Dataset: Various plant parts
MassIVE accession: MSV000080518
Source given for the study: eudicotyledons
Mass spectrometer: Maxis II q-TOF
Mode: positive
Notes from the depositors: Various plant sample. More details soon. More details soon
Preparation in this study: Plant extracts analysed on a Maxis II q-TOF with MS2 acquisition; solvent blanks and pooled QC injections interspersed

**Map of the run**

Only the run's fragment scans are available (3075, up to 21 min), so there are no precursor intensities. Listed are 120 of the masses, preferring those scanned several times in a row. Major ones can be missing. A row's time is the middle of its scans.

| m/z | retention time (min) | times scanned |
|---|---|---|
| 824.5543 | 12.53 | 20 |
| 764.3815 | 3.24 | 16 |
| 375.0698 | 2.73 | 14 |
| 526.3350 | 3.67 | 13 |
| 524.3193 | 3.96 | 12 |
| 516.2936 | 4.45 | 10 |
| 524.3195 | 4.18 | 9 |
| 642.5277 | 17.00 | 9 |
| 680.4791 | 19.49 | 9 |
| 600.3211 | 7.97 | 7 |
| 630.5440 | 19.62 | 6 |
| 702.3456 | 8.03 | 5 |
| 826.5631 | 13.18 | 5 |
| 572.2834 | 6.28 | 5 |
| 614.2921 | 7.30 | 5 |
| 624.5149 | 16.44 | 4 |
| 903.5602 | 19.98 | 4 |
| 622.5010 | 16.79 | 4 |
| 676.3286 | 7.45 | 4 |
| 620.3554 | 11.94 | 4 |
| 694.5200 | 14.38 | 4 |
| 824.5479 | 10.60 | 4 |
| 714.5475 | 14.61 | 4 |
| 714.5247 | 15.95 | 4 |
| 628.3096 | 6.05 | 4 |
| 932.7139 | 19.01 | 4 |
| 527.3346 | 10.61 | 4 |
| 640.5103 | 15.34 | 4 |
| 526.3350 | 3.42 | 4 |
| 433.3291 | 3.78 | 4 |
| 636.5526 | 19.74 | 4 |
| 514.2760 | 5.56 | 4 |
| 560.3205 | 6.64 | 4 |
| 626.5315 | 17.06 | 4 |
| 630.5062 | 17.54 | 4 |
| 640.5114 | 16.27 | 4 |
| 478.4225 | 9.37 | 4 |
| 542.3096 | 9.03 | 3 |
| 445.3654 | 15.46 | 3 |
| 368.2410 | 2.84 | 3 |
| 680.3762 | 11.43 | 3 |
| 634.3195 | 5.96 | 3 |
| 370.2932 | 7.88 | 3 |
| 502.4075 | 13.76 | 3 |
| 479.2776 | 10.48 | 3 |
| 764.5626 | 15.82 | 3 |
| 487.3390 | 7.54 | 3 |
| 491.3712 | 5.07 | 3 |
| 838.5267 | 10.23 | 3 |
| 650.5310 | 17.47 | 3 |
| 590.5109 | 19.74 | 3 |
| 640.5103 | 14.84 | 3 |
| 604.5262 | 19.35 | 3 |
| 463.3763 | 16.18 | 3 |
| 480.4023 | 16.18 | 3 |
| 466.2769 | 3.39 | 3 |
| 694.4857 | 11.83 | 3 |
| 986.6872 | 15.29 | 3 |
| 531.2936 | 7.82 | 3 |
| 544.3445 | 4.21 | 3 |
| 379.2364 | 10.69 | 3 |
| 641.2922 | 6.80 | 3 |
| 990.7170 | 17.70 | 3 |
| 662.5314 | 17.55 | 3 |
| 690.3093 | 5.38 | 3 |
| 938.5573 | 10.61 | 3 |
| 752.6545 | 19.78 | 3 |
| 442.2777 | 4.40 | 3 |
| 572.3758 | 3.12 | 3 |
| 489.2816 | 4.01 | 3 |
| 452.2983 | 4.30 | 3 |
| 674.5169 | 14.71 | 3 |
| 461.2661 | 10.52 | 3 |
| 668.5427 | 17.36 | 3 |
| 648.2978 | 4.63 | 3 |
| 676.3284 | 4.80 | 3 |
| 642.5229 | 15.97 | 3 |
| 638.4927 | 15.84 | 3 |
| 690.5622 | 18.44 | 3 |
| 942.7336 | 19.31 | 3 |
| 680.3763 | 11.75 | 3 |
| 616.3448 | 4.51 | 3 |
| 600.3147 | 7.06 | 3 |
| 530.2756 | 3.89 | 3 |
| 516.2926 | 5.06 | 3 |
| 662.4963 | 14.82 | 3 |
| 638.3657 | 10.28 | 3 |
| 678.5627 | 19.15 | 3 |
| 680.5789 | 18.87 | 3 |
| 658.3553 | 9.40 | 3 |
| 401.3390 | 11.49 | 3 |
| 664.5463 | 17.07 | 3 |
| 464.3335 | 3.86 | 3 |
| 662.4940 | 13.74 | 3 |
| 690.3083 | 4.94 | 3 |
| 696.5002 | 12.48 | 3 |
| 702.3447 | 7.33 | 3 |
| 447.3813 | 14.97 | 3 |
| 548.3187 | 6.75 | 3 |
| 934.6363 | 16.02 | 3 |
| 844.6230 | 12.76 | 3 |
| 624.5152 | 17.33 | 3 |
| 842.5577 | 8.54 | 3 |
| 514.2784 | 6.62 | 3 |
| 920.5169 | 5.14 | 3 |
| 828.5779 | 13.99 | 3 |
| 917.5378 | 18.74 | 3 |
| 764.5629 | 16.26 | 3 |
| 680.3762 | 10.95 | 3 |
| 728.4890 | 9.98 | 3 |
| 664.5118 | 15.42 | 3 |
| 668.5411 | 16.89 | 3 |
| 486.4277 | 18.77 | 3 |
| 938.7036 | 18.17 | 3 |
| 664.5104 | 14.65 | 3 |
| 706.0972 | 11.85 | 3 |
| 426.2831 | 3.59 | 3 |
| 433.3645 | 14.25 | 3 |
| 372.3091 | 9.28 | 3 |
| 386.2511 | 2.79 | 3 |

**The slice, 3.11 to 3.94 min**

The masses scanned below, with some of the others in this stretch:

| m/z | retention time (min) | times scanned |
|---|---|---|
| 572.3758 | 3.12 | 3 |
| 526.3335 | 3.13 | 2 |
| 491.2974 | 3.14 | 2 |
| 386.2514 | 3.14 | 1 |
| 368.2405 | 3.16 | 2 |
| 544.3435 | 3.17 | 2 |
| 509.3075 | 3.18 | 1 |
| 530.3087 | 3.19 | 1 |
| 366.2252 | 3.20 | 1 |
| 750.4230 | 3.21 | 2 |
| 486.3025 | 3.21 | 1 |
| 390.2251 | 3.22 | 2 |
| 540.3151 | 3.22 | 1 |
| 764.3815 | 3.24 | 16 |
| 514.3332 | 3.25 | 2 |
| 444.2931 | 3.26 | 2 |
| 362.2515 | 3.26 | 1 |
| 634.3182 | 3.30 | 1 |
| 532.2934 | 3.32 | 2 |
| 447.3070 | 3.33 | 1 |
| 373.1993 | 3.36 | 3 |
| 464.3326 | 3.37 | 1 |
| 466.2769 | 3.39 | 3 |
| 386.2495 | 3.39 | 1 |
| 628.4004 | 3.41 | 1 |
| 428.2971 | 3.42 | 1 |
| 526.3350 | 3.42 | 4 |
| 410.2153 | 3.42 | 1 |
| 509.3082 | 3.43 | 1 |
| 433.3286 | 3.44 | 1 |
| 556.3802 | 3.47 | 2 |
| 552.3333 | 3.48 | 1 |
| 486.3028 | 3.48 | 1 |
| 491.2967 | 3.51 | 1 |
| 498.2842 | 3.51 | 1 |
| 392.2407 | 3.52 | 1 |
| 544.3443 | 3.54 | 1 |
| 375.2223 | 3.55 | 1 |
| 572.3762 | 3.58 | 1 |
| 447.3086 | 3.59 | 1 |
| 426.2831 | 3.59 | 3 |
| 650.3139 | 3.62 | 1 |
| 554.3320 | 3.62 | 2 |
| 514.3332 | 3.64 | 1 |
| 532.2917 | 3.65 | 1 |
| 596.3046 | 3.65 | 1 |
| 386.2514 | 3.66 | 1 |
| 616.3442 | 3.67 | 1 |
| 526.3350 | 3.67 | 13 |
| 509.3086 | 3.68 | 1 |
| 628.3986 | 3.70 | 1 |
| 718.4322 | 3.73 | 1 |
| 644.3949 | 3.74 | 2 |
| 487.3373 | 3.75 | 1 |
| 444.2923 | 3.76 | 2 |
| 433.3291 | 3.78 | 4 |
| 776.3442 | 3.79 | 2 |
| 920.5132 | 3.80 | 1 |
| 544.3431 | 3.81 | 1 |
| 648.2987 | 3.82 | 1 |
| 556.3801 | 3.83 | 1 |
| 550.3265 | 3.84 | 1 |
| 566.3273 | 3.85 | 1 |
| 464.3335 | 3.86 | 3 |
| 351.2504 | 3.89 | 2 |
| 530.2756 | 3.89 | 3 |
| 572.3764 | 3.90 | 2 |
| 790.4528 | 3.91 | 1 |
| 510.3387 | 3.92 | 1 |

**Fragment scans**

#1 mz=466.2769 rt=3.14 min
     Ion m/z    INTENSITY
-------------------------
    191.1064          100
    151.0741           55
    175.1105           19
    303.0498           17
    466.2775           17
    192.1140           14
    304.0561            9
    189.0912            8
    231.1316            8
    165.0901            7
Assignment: Ion formula probably C25H40NO7+.
Peak assignments:
466.2775 = C25H40NO7+ (precursor)
192.1140 = C12H16O2+•
191.1064 = C12H15O2+
189.0912 = C12H13O2+
175.1105 = C12H15O+
165.0901 = C10H13O2+
151.0741 = C9H11O2+

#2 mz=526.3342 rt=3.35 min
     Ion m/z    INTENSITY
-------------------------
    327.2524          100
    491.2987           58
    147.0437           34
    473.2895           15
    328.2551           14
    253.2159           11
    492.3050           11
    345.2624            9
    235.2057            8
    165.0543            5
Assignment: Ion C28H48NO8+, likely [M+NH4]+ of C28H44O8; structure open. Class: Fatty Acyls.
Peak assignments:
491.2987 = C28H43O7+ loss of H2O + NH3
473.2895 = C28H41O6+ loss of 2 H2O + NH3
345.2624 = C19H37O5+ loss of C9H11NO3
327.2524 = C19H35O4+ loss of C9H13NO4
253.2159 = C16H29O2+
235.2057 = C16H27O+
165.0543 = C9H9O3+
147.0437 = C9H7O2+

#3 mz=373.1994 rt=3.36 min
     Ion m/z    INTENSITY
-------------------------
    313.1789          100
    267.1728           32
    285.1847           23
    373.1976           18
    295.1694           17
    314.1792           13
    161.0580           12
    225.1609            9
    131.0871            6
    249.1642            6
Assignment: Ion C22H29O5+, likely [M+H]+ of C22H28O5; structure open.
Peak assignments:
373.1976 = C22H29O5+ (precursor)
313.1789 = C20H25O3+ loss of C2H4O2
295.1694 = C20H23O2+ loss of C2H6O3
285.1847 = C19H25O2+ loss of C3H4O3
267.1728 = C19H23O+ loss of C3H6O4
249.1642 = C19H21+ loss of C3H8O5

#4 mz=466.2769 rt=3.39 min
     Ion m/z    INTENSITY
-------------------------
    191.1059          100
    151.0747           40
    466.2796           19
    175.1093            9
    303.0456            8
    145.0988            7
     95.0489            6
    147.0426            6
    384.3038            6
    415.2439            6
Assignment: Ion formula probably C25H40NO7+.
Peak assignments:
466.2796 = C25H40NO7+ (precursor)
191.1059 = C12H15O2+
151.0747 = C9H11O2+
95.0489 = C6H7O+

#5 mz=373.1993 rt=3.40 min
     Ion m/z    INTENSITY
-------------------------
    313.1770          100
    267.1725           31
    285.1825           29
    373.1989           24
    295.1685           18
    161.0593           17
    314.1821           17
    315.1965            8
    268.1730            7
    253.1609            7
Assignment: Ion C22H29O5+, likely [M+H]+ of C22H28O5; structure open.
Peak assignments:
373.1989 = C22H29O5+ (precursor)
315.1965 = C20H27O3+ loss of C2H2O2
313.1770 = C20H25O3+ loss of C2H4O2
295.1685 = C20H23O2+ loss of C2H6O3
285.1825 = C19H25O2+ loss of C3H4O3
267.1725 = C19H23O+ loss of C3H6O4
161.0593 = C10H9O2+

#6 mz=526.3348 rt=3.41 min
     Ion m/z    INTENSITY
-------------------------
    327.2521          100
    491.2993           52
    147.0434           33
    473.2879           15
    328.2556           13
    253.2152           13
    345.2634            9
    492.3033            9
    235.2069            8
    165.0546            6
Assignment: Ion C28H48NO8+, likely [M+NH4]+ of C28H44O8; structure open. Class: Fatty Acyls.
Peak assignments:
491.2993 = C28H43O7+ loss of H2O + NH3
473.2879 = C28H41O6+ loss of 2 H2O + NH3
345.2634 = C19H37O5+ loss of C9H11NO3
327.2521 = C19H35O4+ loss of C9H13NO4
253.2152 = C16H29O2+
165.0546 = C9H9O3+
147.0434 = C9H7O2+

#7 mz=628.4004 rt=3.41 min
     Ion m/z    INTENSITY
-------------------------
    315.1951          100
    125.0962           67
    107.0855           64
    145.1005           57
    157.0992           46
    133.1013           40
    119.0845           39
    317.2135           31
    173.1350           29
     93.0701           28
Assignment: Small ions: 125.0962 C8H13O+, 119.0845 C9H11+, 107.0855 C8H11+, 93.0701 C7H9+.

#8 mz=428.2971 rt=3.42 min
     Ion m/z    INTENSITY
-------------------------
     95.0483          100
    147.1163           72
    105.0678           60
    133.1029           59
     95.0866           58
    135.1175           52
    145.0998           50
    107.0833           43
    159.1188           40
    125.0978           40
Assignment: Ion formula probably C23H42NO6+.

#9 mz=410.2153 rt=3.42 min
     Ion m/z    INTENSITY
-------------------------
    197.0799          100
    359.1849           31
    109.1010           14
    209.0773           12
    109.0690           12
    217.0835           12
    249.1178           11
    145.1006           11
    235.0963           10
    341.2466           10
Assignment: Ion formula probably C21H32NO7+.
Peak assignments:
235.0963 = C13H15O4+ loss of C8H17NO3
197.0799 = C10H13O4+
109.1010 = C8H13+

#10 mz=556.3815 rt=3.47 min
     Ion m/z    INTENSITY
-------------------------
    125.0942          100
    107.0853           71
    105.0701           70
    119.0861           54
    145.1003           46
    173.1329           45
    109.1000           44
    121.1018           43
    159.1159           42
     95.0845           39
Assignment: Ion C30H54NO8+, likely [M+NH4]+ of C30H50O8; structure open. Class: Prenol lipids.
Peak assignments:
173.1329 = C13H17+
119.0861 = C9H11+
109.1000 = C8H13+
107.0853 = C8H11+
105.0701 = C8H9+
95.0845 = C7H11+

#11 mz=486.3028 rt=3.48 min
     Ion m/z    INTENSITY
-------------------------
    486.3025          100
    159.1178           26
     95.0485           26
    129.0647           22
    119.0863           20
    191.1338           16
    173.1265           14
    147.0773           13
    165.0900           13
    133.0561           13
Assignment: Ion formula probably C25H44NO8+.

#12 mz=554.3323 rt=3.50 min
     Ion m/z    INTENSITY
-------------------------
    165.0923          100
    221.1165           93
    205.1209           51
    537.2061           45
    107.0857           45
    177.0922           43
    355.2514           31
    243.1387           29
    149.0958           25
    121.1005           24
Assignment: The ion is C29H48NO9+.

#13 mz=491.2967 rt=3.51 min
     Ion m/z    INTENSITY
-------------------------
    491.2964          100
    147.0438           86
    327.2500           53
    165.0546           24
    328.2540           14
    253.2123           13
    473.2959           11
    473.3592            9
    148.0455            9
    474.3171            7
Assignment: The ion is C28H43O7+. This ion alone may not settle the call.
Peak assignments:
491.2964 = C28H43O7+ (precursor)
165.0546 = C9H9O3+
147.0438 = C9H7O2+

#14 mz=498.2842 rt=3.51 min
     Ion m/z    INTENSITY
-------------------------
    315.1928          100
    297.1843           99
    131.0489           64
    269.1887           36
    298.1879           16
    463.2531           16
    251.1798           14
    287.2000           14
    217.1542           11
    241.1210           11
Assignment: Ion C29H40NO6+, likely [M+NH4]+ of C29H36O6; structure open.
Peak assignments:
315.1928 = C20H27O3+ loss of C9H13NO3
297.1843 = C20H25O2+
287.2000 = C19H27O2+
269.1887 = C19H25O+
251.1798 = C19H23+
241.1210 = C16H17O2+
131.0489 = C9H7O+

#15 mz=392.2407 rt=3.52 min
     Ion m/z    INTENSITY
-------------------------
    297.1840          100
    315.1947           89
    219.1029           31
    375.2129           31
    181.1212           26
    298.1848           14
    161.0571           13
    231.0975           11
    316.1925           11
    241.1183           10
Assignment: Ion C22H34NO5+, likely [M+NH4]+ of C22H30O5; structure open. This scan alone may not settle the call.
Peak assignments:
315.1947 = C20H27O3+ loss of C2H7NO2
297.1840 = C20H25O2+
181.1212 = C11H17O2+

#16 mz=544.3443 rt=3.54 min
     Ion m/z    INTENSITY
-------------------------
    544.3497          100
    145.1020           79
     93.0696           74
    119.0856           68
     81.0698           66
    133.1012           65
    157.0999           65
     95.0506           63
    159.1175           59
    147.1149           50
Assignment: Ion formula probably C28H50NO9+. This scan alone may not settle the call.

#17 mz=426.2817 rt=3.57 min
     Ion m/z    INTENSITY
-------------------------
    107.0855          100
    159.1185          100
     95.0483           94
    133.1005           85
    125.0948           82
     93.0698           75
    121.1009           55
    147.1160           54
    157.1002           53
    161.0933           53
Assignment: Ion formula probably C23H40NO6+.

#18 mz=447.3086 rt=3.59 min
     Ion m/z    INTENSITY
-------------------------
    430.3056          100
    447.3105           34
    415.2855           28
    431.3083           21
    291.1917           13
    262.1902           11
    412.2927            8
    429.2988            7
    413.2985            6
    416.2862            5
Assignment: Ion formula probably C27H43O5+. This scan alone may not settle the call.
Candidates for C27H42O5 [M+H]+, with the chance of each:
CC(CCC(=O)O)C1CCC2(C)C3C(=O)CC4C(C)(C)C(O)CCC4(C)C3C(=O)CC12C, p=36%
CC1CCC2(OC1)OC1CC3C4CCC5CC(O)CCC5(C)C4C(=O)C(O)C3(C)C1C2C, p=7%
other, p=57%
Peak assignments:
447.3105 = C27H43O5+ (precursor)
430.3056 = C27H42O4+•
429.2988 = C27H41O4+ loss of H2O
415.2855 = C26H39O4+ loss of CH4O

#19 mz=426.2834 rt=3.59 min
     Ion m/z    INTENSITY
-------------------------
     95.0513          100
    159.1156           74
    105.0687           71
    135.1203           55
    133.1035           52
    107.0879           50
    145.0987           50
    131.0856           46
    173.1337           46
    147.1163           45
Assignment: The ion is C23H40NO6+. Much of the strong signal is not assigned to this ion.

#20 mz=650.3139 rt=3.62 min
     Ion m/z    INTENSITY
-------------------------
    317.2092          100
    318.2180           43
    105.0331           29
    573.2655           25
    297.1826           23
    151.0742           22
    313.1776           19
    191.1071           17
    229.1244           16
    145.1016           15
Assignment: Ion formula probably C33H48NO12+.
Peak assignments:
573.2655 = C31H41O10+ loss of C2H7NO2
318.2180 = C20H30O3+•
317.2092 = C20H29O3+
313.1776 = C20H25O3+
297.1826 = C20H25O2+
191.1071 = C12H15O2+
151.0742 = C9H11O2+
105.0331 = C7H5O+

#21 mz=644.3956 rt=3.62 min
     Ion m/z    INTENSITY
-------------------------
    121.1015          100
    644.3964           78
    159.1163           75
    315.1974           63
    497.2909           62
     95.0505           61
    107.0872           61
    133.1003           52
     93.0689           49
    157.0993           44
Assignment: Ion formula probably C33H58NO11+.
Peak assignments:
644.3964 = C33H58NO11+ (precursor)
497.2909 = C30H41O6+
315.1974 = C23H25N+•
93.0689 = C7H9+

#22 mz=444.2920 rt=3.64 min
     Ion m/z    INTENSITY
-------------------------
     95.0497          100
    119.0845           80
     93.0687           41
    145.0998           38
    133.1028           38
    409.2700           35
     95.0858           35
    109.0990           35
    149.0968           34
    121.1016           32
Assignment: The ion is C23H42NO7+. This ion alone may not settle the call.

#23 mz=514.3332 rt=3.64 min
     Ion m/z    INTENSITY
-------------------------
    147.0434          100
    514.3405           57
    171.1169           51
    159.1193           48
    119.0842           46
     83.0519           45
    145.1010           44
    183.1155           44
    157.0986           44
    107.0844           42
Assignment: Small ions: 171.1169 C13H15+, 107.0844 C8H11+.

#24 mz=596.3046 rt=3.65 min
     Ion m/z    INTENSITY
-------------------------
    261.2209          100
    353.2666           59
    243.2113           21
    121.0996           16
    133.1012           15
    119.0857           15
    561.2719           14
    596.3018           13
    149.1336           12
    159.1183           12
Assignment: Losses from the precursor: H2O + NH3 to 561.2719. Small ions: 119.0857 C9H11+.

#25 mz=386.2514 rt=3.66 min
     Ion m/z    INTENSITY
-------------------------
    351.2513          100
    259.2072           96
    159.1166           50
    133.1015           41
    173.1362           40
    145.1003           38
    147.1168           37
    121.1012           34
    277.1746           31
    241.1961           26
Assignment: Ion formula probably C20H36NO6+.

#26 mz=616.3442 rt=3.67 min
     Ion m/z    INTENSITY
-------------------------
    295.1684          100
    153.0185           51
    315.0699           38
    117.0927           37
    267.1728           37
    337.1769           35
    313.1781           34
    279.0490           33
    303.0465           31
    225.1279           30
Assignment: Ion formula probably C34H50NO9+.
Peak assignments:
337.1769 = C22H25O3+
315.0699 = C13H15O9+
313.1781 = C20H25O3+
295.1684 = C20H23O2+
279.0490 = C13H11O7+
267.1728 = C19H23O+
225.1279 = C16H17O+
153.0185 = C7H5O4+

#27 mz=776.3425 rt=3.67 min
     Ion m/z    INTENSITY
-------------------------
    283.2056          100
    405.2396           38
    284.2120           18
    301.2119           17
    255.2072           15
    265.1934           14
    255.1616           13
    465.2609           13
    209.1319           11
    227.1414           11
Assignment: Ion formula probably C39H54NO15+. This scan alone may not settle the call.
Peak assignments:
465.2609 = C29H37O5+
405.2396 = C27H33O3+
284.2120 = C20H28O+•
283.2056 = C20H27O+
265.1934 = C20H25+
255.1616 = C17H21NO+•
227.1414 = C16H19O+
209.1319 = C16H17+

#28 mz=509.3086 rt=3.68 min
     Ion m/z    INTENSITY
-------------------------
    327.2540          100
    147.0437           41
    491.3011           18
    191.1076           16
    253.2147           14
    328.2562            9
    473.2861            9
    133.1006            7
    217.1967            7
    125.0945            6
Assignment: Ion formula probably C28H45O8+. This ion alone may not settle the call.
Peak assignments:
491.3011 = C28H43O7+ loss of H2O
473.2861 = C28H41O6+ loss of 2 H2O
327.2540 = C19H35O4+ loss of C9H10O4
253.2147 = C16H29O2+
147.0437 = C9H7O2+

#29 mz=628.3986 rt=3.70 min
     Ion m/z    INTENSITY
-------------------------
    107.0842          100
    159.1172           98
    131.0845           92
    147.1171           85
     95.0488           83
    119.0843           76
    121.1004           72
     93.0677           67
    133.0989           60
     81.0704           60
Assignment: Small ions: 131.0845 C10H11+, 119.0843 C9H11+, 81.0704 C6H9+.

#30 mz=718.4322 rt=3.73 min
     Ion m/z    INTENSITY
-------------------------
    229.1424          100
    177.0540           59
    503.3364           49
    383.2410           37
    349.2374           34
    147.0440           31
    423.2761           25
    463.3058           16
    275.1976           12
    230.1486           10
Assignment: Ion C36H64NO13+, likely [M+NH4]+ of C36H60O13; structure open.
Peak assignments:
463.3058 = C27H43O6+
383.2410 = C21H35O6+
349.2374 = C21H33O4+
229.1424 = C12H21O4+
177.0540 = C10H9O3+
147.0440 = C9H7O2+

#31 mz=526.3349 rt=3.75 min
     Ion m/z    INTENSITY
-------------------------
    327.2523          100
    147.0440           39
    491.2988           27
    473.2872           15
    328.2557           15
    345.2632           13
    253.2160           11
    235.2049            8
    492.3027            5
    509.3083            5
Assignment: Ion C28H48NO8+, likely [M+NH4]+ of C28H44O8; structure open.
Peak assignments:
509.3083 = C28H45O8+ loss of NH3
491.2988 = C28H43O7+ loss of H2O + NH3
473.2872 = C28H41O6+ loss of 2 H2O + NH3
345.2632 = C19H37O5+ loss of C9H11NO3
327.2523 = C19H35O4+ loss of C9H13NO4
253.2160 = C16H29O2+
235.2049 = C16H27O+
147.0440 = C9H7O2+

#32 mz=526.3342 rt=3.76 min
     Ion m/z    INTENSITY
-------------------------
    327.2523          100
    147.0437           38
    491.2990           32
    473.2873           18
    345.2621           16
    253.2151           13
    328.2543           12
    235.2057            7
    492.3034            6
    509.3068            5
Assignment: Ion C28H48NO8+, likely [M+NH4]+ of C28H44O8; structure open. Class: Fatty Acyls.
Peak assignments:
509.3068 = C28H45O8+ loss of NH3
491.2990 = C28H43O7+ loss of H2O + NH3
473.2873 = C28H41O6+ loss of 2 H2O + NH3
345.2621 = C19H37O5+ loss of C9H11NO3
327.2523 = C19H35O4+ loss of C9H13NO4
253.2151 = C16H29O2+
235.2057 = C16H27O+
147.0437 = C9H7O2+

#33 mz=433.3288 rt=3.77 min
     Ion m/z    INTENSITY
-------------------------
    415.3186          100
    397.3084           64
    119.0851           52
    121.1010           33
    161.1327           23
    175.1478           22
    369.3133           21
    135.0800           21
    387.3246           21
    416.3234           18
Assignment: The ion is C27H45O4+.
Peak assignments:
415.3186 = C27H43O3+ loss of H2O
397.3084 = C27H41O2+ loss of 2 H2O
387.3246 = C26H43O2+ loss of CH2O2
369.3133 = C26H41O+ loss of CH2O2 + H2O
175.1478 = C13H19+
135.0800 = C9H11O+
119.0851 = C9H11+

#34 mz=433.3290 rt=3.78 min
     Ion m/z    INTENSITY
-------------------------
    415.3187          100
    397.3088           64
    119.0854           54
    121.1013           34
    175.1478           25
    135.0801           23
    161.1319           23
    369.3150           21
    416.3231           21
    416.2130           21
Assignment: The ion is C27H45O4+.
Peak assignments:
415.3187 = C27H43O3+ loss of H2O
397.3088 = C27H41O2+ loss of 2 H2O
369.3150 = C26H41O+ loss of CH2O2 + H2O
175.1478 = C13H19+
135.0801 = C9H11O+
119.0854 = C9H11+

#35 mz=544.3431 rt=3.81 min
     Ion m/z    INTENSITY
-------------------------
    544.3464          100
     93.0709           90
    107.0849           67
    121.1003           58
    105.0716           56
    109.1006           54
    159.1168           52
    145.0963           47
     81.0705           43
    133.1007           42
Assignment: Ion formula probably C28H50NO9+.
Peak assignments:
544.3464 = C28H50NO9+ (precursor)
109.1006 = C8H13+
107.0849 = C8H11+
81.0705 = C6H9+

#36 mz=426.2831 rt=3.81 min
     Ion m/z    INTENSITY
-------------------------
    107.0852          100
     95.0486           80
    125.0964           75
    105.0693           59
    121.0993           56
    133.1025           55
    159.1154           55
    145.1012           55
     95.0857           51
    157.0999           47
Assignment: The ion is C23H40NO6+.
Peak assignments:
157.0999 = C12H13+
125.0964 = C8H13O+
107.0852 = C8H11+
105.0693 = C8H9+
95.0857 = C7H11+
95.0486 = C6H7O+

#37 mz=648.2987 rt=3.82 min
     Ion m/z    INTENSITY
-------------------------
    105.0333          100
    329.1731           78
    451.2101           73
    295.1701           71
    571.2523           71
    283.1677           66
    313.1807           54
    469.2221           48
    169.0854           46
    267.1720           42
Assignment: Ion formula probably C33H46NO12+.
Candidates for C33H42O12 [M+NH4]+, with the chance of each:
CC(=O)OC1CC2(O)C(OC(=O)c3ccccc3)C3C4(OC(C)=O)COC4CC(O)C3(C)C(O)C(OC(C)=O)C(=C1C)C2(C)C, p=19%
Trigonosin D, C=C(C)C1(OC(=O)c2ccccc2)C(OC(C)=O)C(C)C2(O)C(C(OC(C)=O)C3(C)OC4(C(O)C(C)CC24)C3O)C1OC(C)=O, p=7%
other, p=74%
Peak assignments:
571.2523 = C31H39O10+ loss of C2H7NO2
469.2221 = C27H33O7+ loss of C6H13NO5
451.2101 = C27H31O6+ loss of C6H15NO6
329.1731 = C20H25O4+
313.1807 = C20H25O3+
295.1701 = C20H23O2+
283.1677 = C19H23O2+
267.1720 = C19H23O+
169.0854 = C9H13O3+
105.0333 = C7H5O+

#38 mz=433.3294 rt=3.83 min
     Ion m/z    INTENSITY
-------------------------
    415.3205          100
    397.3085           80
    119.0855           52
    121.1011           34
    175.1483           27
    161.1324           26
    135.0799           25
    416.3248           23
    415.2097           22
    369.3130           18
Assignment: The ion is C27H45O4+.
Peak assignments:
415.3205 = C27H43O3+ loss of H2O
397.3085 = C27H41O2+ loss of 2 H2O
369.3130 = C26H41O+ loss of CH2O2 + H2O
175.1483 = C13H19+
135.0799 = C9H11O+
119.0855 = C9H11+

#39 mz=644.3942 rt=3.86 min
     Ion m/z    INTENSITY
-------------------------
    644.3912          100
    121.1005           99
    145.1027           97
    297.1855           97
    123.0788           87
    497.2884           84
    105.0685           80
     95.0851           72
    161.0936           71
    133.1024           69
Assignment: Small ions: 95.0851 C7H11+.

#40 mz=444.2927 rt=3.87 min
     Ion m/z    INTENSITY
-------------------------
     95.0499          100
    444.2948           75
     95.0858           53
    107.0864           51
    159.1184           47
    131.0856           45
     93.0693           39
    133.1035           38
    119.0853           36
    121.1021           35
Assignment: Ion C23H42NO7+, likely [M+NH4]+ of C23H38O7; structure open.
Peak assignments:
444.2948 = C23H42NO7+ (precursor)
131.0856 = C10H11+
119.0853 = C9H11+
95.0858 = C7H11+
95.0499 = C6H7O+
93.0693 = C7H9+

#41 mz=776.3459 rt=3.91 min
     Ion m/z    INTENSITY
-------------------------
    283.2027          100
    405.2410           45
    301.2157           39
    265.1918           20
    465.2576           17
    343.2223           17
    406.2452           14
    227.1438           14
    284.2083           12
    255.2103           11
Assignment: Ion formula probably C39H54NO15+. This scan alone may not settle the call. Much of the strong signal is not assigned to this ion.

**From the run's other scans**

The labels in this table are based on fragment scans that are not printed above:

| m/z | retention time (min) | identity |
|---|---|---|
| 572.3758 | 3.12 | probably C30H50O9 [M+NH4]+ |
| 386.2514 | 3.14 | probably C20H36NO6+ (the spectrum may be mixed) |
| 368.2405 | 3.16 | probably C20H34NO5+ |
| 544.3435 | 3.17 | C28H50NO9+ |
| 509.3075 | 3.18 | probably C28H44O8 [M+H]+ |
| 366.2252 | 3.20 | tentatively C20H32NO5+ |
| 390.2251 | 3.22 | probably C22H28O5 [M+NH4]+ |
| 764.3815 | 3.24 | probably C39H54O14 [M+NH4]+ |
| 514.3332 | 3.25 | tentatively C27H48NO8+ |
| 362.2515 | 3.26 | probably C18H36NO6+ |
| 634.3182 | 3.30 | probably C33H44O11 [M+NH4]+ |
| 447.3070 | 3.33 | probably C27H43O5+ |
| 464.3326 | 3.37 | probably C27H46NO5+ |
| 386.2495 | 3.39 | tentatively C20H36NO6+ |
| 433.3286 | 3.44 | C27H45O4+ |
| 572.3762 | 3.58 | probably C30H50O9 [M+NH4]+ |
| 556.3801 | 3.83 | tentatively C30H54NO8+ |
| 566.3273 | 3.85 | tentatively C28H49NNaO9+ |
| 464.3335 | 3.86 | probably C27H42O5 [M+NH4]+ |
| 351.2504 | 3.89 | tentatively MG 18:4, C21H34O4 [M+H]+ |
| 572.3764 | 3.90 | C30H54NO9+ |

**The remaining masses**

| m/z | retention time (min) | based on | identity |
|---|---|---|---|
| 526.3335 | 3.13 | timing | probably [M+NH4]+ of the molecule that gives 509.3075 (C28H44O8) |
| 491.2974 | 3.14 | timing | probably [M+H-H2O]+ of the molecule that gives 509.3075 (C28H44O8) |
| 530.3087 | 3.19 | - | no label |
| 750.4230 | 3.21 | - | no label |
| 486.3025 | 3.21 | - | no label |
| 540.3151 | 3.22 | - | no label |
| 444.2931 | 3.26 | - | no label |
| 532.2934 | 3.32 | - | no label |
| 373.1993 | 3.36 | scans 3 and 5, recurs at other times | probably C22H28O5 [M+H]+ (perhaps background, or a peak's tail) |
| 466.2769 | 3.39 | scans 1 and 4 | tentatively C25H40NO7+ |
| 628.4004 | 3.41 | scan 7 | no label |
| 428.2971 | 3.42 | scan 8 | tentatively C23H42NO6+ |
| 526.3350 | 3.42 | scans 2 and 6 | probably C28H44O8 [M+NH4]+ |
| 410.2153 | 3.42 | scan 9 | tentatively C21H32NO7+ |
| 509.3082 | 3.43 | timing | probably [M+H]+ of the molecule that gives 526.3350 (C28H44O8) |
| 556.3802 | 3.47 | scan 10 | probably C30H50O8 [M+NH4]+ |
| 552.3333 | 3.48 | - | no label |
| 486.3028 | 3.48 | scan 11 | tentatively C25H44NO8+ |
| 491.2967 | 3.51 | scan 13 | probably C28H43O7+ |
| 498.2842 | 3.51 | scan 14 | probably C29H36O6 [M+NH4]+ |
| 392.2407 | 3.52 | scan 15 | probably C22H30O5 [M+NH4]+ |
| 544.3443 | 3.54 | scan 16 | tentatively C28H50NO9+ |
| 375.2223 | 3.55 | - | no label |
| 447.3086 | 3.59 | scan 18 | tentatively C27H43O5+ |
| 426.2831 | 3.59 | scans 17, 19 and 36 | tentatively C23H40NO6+ |
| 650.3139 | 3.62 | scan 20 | tentatively C33H48NO12+ |
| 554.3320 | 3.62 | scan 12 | probably C29H48NO9+ |
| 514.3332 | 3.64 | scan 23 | no label |
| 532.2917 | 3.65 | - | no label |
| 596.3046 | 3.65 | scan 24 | no label |
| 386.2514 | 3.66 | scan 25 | tentatively C20H36NO6+ |
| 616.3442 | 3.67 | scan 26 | tentatively C34H50NO9+ |
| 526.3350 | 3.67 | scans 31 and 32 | probably C28H44O8 [M+NH4]+ |
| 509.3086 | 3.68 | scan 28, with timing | probably [M+H]+ of the molecule that gives 526.3350 (C28H44O8) |
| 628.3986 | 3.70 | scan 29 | no label |
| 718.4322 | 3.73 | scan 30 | probably C36H60O13 [M+NH4]+ |
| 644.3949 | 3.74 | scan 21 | tentatively C33H58NO11+ |
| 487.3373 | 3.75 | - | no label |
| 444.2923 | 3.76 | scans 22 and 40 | probably C23H38O7 [M+NH4]+ |
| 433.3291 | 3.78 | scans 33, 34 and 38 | C27H45O4+ |
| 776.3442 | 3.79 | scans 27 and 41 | tentatively C39H54NO15+ |
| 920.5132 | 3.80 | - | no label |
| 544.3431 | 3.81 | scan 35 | tentatively C28H50NO9+ |
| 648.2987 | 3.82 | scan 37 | tentatively C33H46NO12+ |
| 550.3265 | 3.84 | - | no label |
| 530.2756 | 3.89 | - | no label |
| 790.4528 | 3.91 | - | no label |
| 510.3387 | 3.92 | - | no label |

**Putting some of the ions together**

- At 3.18 min, 3 masses probably come from one molecule, C28H44O8: 509.3075 [M+H]+, 526.3335 [M+NH4]+ and 491.2974 [M+H-H2O]+.
- At 3.42 min, 2 masses probably come from one molecule, C28H44O8: 526.3350 [M+NH4]+ and 509.3082 [M+H]+.
- At 3.67 min, 2 masses probably come from one molecule, C28H44O8: 526.3350 [M+NH4]+ and 509.3086 [M+H]+.